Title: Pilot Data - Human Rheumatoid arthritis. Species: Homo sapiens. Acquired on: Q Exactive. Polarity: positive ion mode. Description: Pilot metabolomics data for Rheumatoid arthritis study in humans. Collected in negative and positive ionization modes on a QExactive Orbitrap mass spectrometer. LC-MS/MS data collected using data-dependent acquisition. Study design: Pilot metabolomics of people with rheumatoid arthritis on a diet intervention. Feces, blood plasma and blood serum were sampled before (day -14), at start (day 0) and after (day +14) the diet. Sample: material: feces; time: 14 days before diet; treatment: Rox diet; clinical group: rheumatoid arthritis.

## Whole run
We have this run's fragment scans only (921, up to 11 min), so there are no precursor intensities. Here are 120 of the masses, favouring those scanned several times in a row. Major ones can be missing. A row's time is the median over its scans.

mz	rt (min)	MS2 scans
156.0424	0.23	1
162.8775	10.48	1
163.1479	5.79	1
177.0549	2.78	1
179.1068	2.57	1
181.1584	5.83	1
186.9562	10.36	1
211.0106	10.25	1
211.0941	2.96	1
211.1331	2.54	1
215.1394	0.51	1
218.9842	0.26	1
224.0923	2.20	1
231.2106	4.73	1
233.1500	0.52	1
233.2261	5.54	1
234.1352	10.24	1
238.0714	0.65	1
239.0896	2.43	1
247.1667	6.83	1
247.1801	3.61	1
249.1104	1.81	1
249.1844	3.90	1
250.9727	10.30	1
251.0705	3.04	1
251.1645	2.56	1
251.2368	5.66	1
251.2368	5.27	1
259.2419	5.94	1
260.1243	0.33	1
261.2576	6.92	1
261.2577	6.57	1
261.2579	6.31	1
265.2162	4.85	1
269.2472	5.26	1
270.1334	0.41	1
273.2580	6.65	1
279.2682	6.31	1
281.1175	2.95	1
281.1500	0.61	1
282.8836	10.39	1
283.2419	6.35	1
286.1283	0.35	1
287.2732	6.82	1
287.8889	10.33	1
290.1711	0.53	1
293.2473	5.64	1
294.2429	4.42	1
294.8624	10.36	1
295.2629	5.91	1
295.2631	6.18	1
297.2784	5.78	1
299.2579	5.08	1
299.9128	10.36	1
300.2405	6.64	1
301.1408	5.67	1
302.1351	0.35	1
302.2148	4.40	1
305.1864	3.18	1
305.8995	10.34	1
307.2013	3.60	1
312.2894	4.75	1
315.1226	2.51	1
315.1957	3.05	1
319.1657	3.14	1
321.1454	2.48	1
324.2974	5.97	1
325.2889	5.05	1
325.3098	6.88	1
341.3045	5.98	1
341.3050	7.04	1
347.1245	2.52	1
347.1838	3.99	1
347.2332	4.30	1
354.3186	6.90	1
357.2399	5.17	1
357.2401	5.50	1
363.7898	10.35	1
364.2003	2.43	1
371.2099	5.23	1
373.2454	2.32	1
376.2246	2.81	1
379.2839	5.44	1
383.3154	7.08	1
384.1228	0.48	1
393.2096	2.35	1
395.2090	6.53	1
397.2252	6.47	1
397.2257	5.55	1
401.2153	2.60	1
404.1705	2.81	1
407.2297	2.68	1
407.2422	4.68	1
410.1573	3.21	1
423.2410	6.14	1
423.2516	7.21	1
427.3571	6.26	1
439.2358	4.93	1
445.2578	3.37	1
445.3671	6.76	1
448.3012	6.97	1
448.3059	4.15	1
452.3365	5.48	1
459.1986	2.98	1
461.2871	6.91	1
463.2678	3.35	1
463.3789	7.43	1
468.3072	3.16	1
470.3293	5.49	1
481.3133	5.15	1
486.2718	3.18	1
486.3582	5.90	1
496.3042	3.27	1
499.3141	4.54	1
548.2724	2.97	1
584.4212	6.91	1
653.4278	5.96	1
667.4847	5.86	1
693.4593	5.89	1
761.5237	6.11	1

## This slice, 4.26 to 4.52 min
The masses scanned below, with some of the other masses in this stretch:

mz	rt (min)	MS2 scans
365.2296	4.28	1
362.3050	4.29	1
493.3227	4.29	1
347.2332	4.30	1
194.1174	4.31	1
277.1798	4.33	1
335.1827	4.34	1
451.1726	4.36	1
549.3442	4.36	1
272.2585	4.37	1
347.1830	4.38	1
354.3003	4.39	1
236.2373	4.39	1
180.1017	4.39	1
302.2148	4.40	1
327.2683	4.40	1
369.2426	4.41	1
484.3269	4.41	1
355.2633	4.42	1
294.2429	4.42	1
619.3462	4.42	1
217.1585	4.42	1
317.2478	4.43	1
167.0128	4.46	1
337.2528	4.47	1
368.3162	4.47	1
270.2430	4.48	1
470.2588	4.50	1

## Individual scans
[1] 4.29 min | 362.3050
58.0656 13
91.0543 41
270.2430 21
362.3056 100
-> Ion formula C23H40NO2+; adduct and structure open.
Peak formulas, by exact mass:
58.0656: C3H8N+
91.0543: C7H7+
270.2430: C16H32NO2+ (loss of C7H8)
362.3056: C23H40NO2+ (precursor)

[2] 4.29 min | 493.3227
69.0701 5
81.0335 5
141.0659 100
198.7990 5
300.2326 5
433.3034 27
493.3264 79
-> Low-mass fragments fit 141.0659 C6H9N2O2+, 81.0335 C5H5O+, 69.0701 C5H9+. Candidate ion formulas, none certain: C22H45N4O8+ 0.14. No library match.

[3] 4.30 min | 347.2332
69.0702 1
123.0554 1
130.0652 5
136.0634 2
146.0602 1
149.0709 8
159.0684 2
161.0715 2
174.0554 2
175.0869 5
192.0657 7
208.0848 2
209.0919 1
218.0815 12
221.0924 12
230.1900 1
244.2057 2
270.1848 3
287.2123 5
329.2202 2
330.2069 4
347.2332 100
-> Ion C20H31N2O3+, likely [M+H]+ of C20H30N2O3; structure open.
Peak formulas, by exact mass:
69.0702: C5H9+
123.0554: C6H7N2O+
130.0652: C9H8N+
136.0634: C7H8N2O+•
146.0602: C9H8NO+
149.0709: C8H9N2O+
159.0684: C10H9NO+•
161.0715: C9H9N2O+
174.0554: C10H8NO2+
175.0869: C10H11N2O+
192.0657: C10H10NO3+
208.0848: C10H12N2O3+•
209.0919: C10H13N2O3+
218.0815: C12H12NO3+
221.0924: C11H13N2O3+
230.1900: C16H24N+
244.2057: C17H26N+
270.1848: C18H24NO+ (loss of C2H7NO2)
287.2123: C18H27N2O+ (loss of C2H4O2)
330.2069: C20H28NO3+ (loss of NH3)
347.2332: C20H31N2O3+ (precursor)

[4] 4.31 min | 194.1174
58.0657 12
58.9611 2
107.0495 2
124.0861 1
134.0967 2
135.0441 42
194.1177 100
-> Tentatively (4-carboxyphenyl)methyl-trimethylazanium, C[N+](C)(C)Cc1ccc(C(=O)O)cc1 (C11H16NO2, [M]+).
Peak formulas, by exact mass:
58.0657: C3H8N+
107.0495: C7H7O+ (loss of C4H9NO)
134.0967: C9H12N+ (loss of C2H4O2)
135.0441: C8H7O2+ (loss of C3H9N)
194.1177: C11H16NO2+ (precursor)
Candidates for C11H16NO2 [M]+, with the chance of each:
(4-carboxyphenyl)methyl-trimethylazanium, C[N+](C)(C)Cc1ccc(C(=O)O)cc1 (58%)
(3-carboxyphenyl)methyl-trimethylazanium, C[N+](C)(C)Cc1cccc(C(=O)O)c1 (6%)
something else (36%)

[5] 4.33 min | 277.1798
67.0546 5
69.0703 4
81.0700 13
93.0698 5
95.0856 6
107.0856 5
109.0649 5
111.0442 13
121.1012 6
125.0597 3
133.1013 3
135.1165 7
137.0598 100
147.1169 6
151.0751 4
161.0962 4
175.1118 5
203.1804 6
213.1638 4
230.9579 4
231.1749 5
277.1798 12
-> Ion formula C17H25O3+; adduct and structure open.
Peak formulas, by exact mass:
67.0546: C5H7+
81.0700: C6H9+
93.0698: C7H9+
95.0856: C7H11+
107.0856: C8H11+
109.0649: C7H9O+
111.0442: C6H7O2+
121.1012: C9H13+
135.1165: C10H15+
137.0598: C8H9O2+
147.1169: C11H15+
161.0962: C11H13O+
175.1118: C12H15O+
203.1804: C15H23+ (loss of C2H2O3)
231.1749: C16H23O+ (loss of CH2O2)
277.1798: C17H25O3+ (precursor)

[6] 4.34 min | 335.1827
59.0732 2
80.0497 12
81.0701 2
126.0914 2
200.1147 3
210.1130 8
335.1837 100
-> Low-mass fragments fit 126.0914 C7H12NO+, 81.0701 C6H9+, 80.0497 C5H6N+. No confident formula. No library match.

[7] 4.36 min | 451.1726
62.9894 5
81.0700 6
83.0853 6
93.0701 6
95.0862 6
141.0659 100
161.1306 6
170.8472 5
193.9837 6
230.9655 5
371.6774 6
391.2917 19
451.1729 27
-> Low-mass fragments fit 141.0659 C6H9N2O2+, 93.0701 C7H9+, 83.0853 C6H11+, 81.0700 C6H9+. No confident formula. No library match.

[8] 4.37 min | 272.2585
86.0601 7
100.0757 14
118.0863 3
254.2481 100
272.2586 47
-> Ion C16H34NO2+, likely [M+H]+ of C16H33NO2; structure open.
Peak formulas, by exact mass:
86.0601: C4H8NO+
100.0757: C5H10NO+
254.2481: C16H32NO+ (loss of H2O)
272.2586: C16H34NO2+ (precursor)
Candidates for C16H33NO2 [M+H]+, with the chance of each:
CCCCCCCCCCCCN1CCOC(O)C1 (in silico) (11%)
something else (89%)

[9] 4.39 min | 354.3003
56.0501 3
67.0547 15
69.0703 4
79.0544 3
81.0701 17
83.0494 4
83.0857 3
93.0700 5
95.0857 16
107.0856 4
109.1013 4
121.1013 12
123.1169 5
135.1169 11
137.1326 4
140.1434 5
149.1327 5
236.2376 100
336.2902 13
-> Ion C21H40NO3+, likely [M+H]+ of C21H39NO3; structure open.
Peak formulas, by exact mass:
67.0547: C5H7+
81.0701: C6H9+
83.0494: C5H7O+
93.0700: C7H9+
95.0857: C7H11+
107.0856: C8H11+
109.1013: C8H13+
121.1013: C9H13+
123.1169: C9H15+
135.1169: C10H15+
137.1326: C10H17+
140.1434: C9H18N+
149.1327: C11H17+
236.2376: C16H30N+
336.2902: C21H38NO2+ (loss of H2O)

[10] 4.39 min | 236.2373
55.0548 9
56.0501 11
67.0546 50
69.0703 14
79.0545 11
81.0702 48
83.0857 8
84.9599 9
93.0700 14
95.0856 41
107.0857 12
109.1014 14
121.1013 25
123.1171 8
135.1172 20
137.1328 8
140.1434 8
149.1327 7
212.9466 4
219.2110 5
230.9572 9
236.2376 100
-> Ion formula C16H30N+; adduct and structure open.
Peak formulas, by exact mass:
55.0548: C4H7+
56.0501: C3H6N+
67.0546: C5H7+
69.0703: C5H9+
79.0545: C6H7+
81.0702: C6H9+
83.0857: C6H11+
93.0700: C7H9+
95.0856: C7H11+
107.0857: C8H11+
109.1014: C8H13+
121.1013: C9H13+
123.1171: C9H15+
135.1172: C10H15+
137.1328: C10H17+ (loss of C6H13N)
140.1434: C9H18N+ (loss of C7H12)
149.1327: C11H17+ (loss of C5H13N)
219.2110: C16H27+ (loss of NH3)
236.2376: C16H30N+ (precursor)

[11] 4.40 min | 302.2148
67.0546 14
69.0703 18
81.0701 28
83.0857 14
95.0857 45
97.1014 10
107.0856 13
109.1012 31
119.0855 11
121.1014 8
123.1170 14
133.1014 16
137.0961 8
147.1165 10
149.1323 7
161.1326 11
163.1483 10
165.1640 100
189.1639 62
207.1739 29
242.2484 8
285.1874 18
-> Tentative composition C16H32NO2S+.
Peak formulas, by exact mass:
67.0546: C5H7+
69.0703: C5H9+
81.0701: C6H9+
83.0857: C6H11+
95.0857: C7H11+
97.1014: C7H13+
107.0856: C8H11+
109.1012: C8H13+
119.0855: C9H11+
121.1014: C9H13+
123.1170: C9H15+
133.1014: C10H13+
137.0961: C9H13O+
147.1165: C11H15+
149.1323: C11H17+
161.1326: C12H17+
163.1483: C12H19+
165.1640: C12H21+
189.1639: C14H21+
207.1739: C14H23O+
242.2484: C15H32NO+ (loss of COS)
285.1874: C16H29O2S+ (loss of NH3)

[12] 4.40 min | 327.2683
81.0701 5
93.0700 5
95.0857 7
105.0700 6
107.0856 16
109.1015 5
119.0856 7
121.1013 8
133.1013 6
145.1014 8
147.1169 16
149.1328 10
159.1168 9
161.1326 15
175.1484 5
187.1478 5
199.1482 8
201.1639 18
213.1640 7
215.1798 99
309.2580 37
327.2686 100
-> Ion formula C23H35O+; adduct and structure open.
Peak formulas, by exact mass:
81.0701: C6H9+
93.0700: C7H9+
95.0857: C7H11+
105.0700: C8H9+
107.0856: C8H11+
109.1015: C8H13+
119.0856: C9H11+
121.1013: C9H13+
133.1013: C10H13+
145.1014: C11H13+
147.1169: C11H15+
149.1328: C11H17+
159.1168: C12H15+
161.1326: C12H17+
175.1484: C13H19+
187.1478: C14H19+
199.1482: C15H19+
201.1639: C15H21+
213.1640: C16H21+
215.1798: C16H23+
309.2580: C23H33+ (loss of H2O)
327.2686: C23H35O+ (precursor)

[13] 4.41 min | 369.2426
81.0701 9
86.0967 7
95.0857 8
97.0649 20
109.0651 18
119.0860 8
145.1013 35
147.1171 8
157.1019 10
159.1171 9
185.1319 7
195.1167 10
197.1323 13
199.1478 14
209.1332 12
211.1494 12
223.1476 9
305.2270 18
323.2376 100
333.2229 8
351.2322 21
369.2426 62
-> Ion formula C24H33O3+; adduct and structure open. Class: Steroids and steroid derivatives.
Peak formulas, by exact mass:
81.0701: C6H9+
95.0857: C7H11+
97.0649: C6H9O+
109.0651: C7H9O+
119.0860: C9H11+
145.1013: C11H13+
147.1171: C11H15+
157.1019: C12H13+
159.1171: C12H15+
185.1319: C14H17+
195.1167: C15H15+
197.1323: C15H17+
199.1478: C15H19+
209.1332: C16H17+
223.1476: C17H19+
305.2270: C23H29+ (loss of CH2O2 + H2O)
323.2376: C23H31O+ (loss of CH2O2)
351.2322: C24H31O2+ (loss of H2O)
369.2426: C24H33O3+ (precursor)

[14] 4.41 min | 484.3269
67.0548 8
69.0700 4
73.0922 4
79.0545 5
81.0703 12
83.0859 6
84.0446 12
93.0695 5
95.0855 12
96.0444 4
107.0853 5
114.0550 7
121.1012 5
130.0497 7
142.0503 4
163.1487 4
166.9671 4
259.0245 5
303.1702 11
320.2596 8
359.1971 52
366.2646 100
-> Low-mass fragments fit 130.0497 C5H8NO3+, 114.0550 C5H8NO2+, 107.0853 C8H11+, 95.0855 C7H11+, 93.0695 C7H9+, 84.0446 C4H6NO+, 83.0859 C6H11+, 81.0703 C6H9+, 79.0545 C6H7+, 67.0548 C5H7+. No confident formula. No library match.

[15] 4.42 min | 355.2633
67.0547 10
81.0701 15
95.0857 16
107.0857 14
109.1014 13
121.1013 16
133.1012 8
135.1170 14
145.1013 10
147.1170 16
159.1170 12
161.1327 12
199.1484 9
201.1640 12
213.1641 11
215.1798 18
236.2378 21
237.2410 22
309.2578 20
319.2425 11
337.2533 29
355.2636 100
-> Likely 12-Ketolithocholic acid, CC(CCC(=O)O)C1CCC2C3CCC4CC(O)CCC4(C)C3CC(=O)C12C or a close isomer (C24H38O4, [M+H-2H2O]+).
Peak formulas, by exact mass:
67.0547: C5H7+
81.0701: C6H9+
95.0857: C7H11+
107.0857: C8H11+
109.1014: C8H13+
121.1013: C9H13+
133.1012: C10H13+
135.1170: C10H15+
145.1013: C11H13+
147.1170: C11H15+
159.1170: C12H15+
161.1327: C12H17+
199.1484: C15H19+
201.1640: C15H21+
213.1641: C16H21+
215.1798: C16H23+
309.2578: C23H33+ (loss of CH2O2)
319.2425: C24H31+ (loss of 2 H2O)
337.2533: C24H33O+ (loss of H2O)
355.2636: C24H35O2+ (precursor)
Candidates for C24H38O4 [M+H-2H2O]+, with the chance of each:
12-Ketolithocholic acid, CC(CCC(=O)O)C1CCC2C3CCC4CC(O)CCC4(C)C3CC(=O)C12C (44%)
CC(CC(O)C(=O)O)C1CCC2C3CCC4CCCCC4(C)C3CC(=O)C12C (5%)
something else (51%)

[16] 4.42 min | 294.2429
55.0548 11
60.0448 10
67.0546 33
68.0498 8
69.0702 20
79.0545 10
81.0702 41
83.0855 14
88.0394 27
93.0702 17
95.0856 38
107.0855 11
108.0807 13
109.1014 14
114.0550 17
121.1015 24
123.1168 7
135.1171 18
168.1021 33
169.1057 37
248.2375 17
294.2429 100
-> Ion formula C18H32NO2+; adduct and structure open.
Peak formulas, by exact mass:
55.0548: C4H7+
60.0448: C2H6NO+
67.0546: C5H7+
68.0498: C4H6N+
69.0702: C5H9+
79.0545: C6H7+
81.0702: C6H9+
83.0855: C6H11+
88.0394: C3H6NO2+
93.0702: C7H9+
95.0856: C7H11+
107.0855: C8H11+
108.0807: C7H10N+
109.1014: C8H13+
114.0550: C5H8NO2+
121.1015: C9H13+
123.1168: C9H15+
135.1171: C10H15+
168.1021: C9H14NO2+
248.2375: C17H30N+ (loss of CH2O2)
294.2429: C18H32NO2+ (precursor)

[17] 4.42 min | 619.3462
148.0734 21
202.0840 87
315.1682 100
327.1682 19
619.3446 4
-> [M+Na]+ of C33H48N4O6, probably Stercobilinogen, CCC1C(=O)NC(Cc2[nH]c(Cc3[nH]c(CC4NC(=O)C(C)C4CC)c(C)c3CCC(=O)O)c(CCC(=O)O)c2C)C1C.
Peak formulas, by exact mass:
148.0734: C7H11NNaO+
202.0840: C10H13NNaO2+
315.1682: C16H24N2NaO3+
327.1682: C17H24N2NaO3+
619.3446: C33H48N4NaO6+ (precursor)
Candidates for C33H48N4O6 [M+Na]+, with the chance of each:
Stercobilinogen, CCC1C(=O)NC(Cc2[nH]c(Cc3[nH]c(CC4NC(=O)C(C)C4CC)c(C)c3CCC(=O)O)c(CCC(=O)O)c2C)C1C (77%)
something else (23%)

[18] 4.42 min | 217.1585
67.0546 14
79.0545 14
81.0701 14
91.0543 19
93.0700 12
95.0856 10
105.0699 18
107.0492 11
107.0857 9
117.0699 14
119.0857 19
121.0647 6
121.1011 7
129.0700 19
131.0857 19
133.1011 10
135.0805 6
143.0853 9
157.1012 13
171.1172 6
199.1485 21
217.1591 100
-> Ion formula C15H21O+; adduct and structure open.
Peak formulas, by exact mass:
67.0546: C5H7+
79.0545: C6H7+
81.0701: C6H9+
91.0543: C7H7+
93.0700: C7H9+
95.0856: C7H11+
105.0699: C8H9+
107.0492: C7H7O+
107.0857: C8H11+
117.0699: C9H9+
119.0857: C9H11+ (loss of C6H10O)
121.0647: C8H9O+ (loss of C7H12)
121.1011: C9H13+ (loss of C6H8O)
129.0700: C10H9+ (loss of C5H12O)
131.0857: C10H11+ (loss of C5H10O)
133.1011: C10H13+ (loss of C5H8O)
135.0805: C9H11O+ (loss of C6H10)
143.0853: C11H11+ (loss of C4H10O)
157.1012: C12H13+ (loss of C3H8O)
171.1172: C13H15+ (loss of C2H6O)
199.1485: C15H19+ (loss of H2O)
217.1591: C15H21O+ (precursor)

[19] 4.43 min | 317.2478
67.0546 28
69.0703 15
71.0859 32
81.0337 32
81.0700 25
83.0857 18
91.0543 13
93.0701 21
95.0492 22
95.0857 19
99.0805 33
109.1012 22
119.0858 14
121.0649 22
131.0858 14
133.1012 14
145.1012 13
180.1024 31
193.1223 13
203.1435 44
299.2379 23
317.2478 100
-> Ion formula C21H33O2+; adduct and structure open.
Peak formulas, by exact mass:
67.0546: C5H7+
69.0703: C5H9+
71.0859: C5H11+
81.0337: C5H5O+
81.0700: C6H9+
83.0857: C6H11+
91.0543: C7H7+
93.0701: C7H9+
95.0492: C6H7O+
95.0857: C7H11+
99.0805: C6H11O+
109.1012: C8H13+
119.0858: C9H11+
121.0649: C8H9O+
131.0858: C10H11+
133.1012: C10H13+
145.1012: C11H13+
193.1223: C12H17O2+
203.1435: C14H19O+
299.2379: C21H31O+ (loss of H2O)
317.2478: C21H33O2+ (precursor)

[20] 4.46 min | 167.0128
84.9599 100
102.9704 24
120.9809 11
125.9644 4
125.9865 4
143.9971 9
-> Likely inorganic or metal-containing ion.

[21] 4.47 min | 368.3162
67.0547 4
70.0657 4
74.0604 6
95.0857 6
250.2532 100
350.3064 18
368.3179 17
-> Ion formula C22H42NO3+; adduct and structure open.
Peak formulas, by exact mass:
74.0604: C3H8NO+
95.0857: C7H11+
250.2532: C17H32N+
350.3064: C22H40NO2+ (loss of H2O)
368.3179: C22H42NO3+ (precursor)

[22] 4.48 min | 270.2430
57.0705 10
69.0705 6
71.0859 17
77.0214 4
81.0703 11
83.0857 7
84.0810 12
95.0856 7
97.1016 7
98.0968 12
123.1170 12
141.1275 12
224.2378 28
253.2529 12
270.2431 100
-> Ion C16H32NO2+, likely [M+H]+ of C16H31NO2; structure open.
Peak formulas, by exact mass:
57.0705: C4H9+
69.0705: C5H9+
71.0859: C5H11+
81.0703: C6H9+
83.0857: C6H11+
84.0810: C5H10N+
95.0856: C7H11+
97.1016: C7H13+
98.0968: C6H12N+
123.1170: C9H15+
141.1275: C9H17O+
224.2378: C15H30N+ (loss of CH2O2)
270.2431: C16H32NO2+ (precursor)
Candidates for C16H31NO2 [M+H]+, with the chance of each:
CCCCCCCCCCNC1(C(=O)O)CCCC1 (15%)
2-aminohexadec-9-enoic acid, CCCCCCC=CCCCCCCC(N)C(=O)O (5%)
something else (80%)

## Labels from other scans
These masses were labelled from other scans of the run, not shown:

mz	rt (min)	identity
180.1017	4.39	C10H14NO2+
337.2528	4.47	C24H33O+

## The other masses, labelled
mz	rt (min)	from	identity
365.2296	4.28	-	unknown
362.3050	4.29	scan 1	C23H40NO2+
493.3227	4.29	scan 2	unknown
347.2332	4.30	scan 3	probably C20H30N2O3 [M+H]+
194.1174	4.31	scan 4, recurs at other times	tentatively (4-carboxyphenyl)methyl-trimethylazanium, C11H16NO2 [M]+, usually a lab contaminant (perhaps background, or a peak's tail)
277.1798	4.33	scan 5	C17H25O3+
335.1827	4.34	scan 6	unknown
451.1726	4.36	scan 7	unknown
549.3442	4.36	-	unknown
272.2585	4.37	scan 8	probably C16H33NO2 [M+H]+
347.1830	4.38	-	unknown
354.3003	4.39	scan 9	probably C21H39NO3 [M+H]+
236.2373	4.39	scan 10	C16H30N+
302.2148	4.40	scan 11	tentatively C16H32NO2S+
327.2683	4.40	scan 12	C23H35O+
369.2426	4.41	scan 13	C24H33O3+
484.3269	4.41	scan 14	unknown
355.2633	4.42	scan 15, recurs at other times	likely 12-Ketolithocholic acid or an isomer, C24H38O4 [M+H-2H2O]+ (perhaps background, or a peak's tail)
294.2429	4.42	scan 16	C18H32NO2+
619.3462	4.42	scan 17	likely Stercobilinogen, C33H48N4O6 [M+Na]+
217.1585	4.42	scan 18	C15H21O+
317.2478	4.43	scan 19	C21H33O2+
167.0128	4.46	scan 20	probably an inorganic or metal-containing ion
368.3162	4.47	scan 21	C22H42NO3+
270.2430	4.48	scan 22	probably C16H31NO2 [M+H]+
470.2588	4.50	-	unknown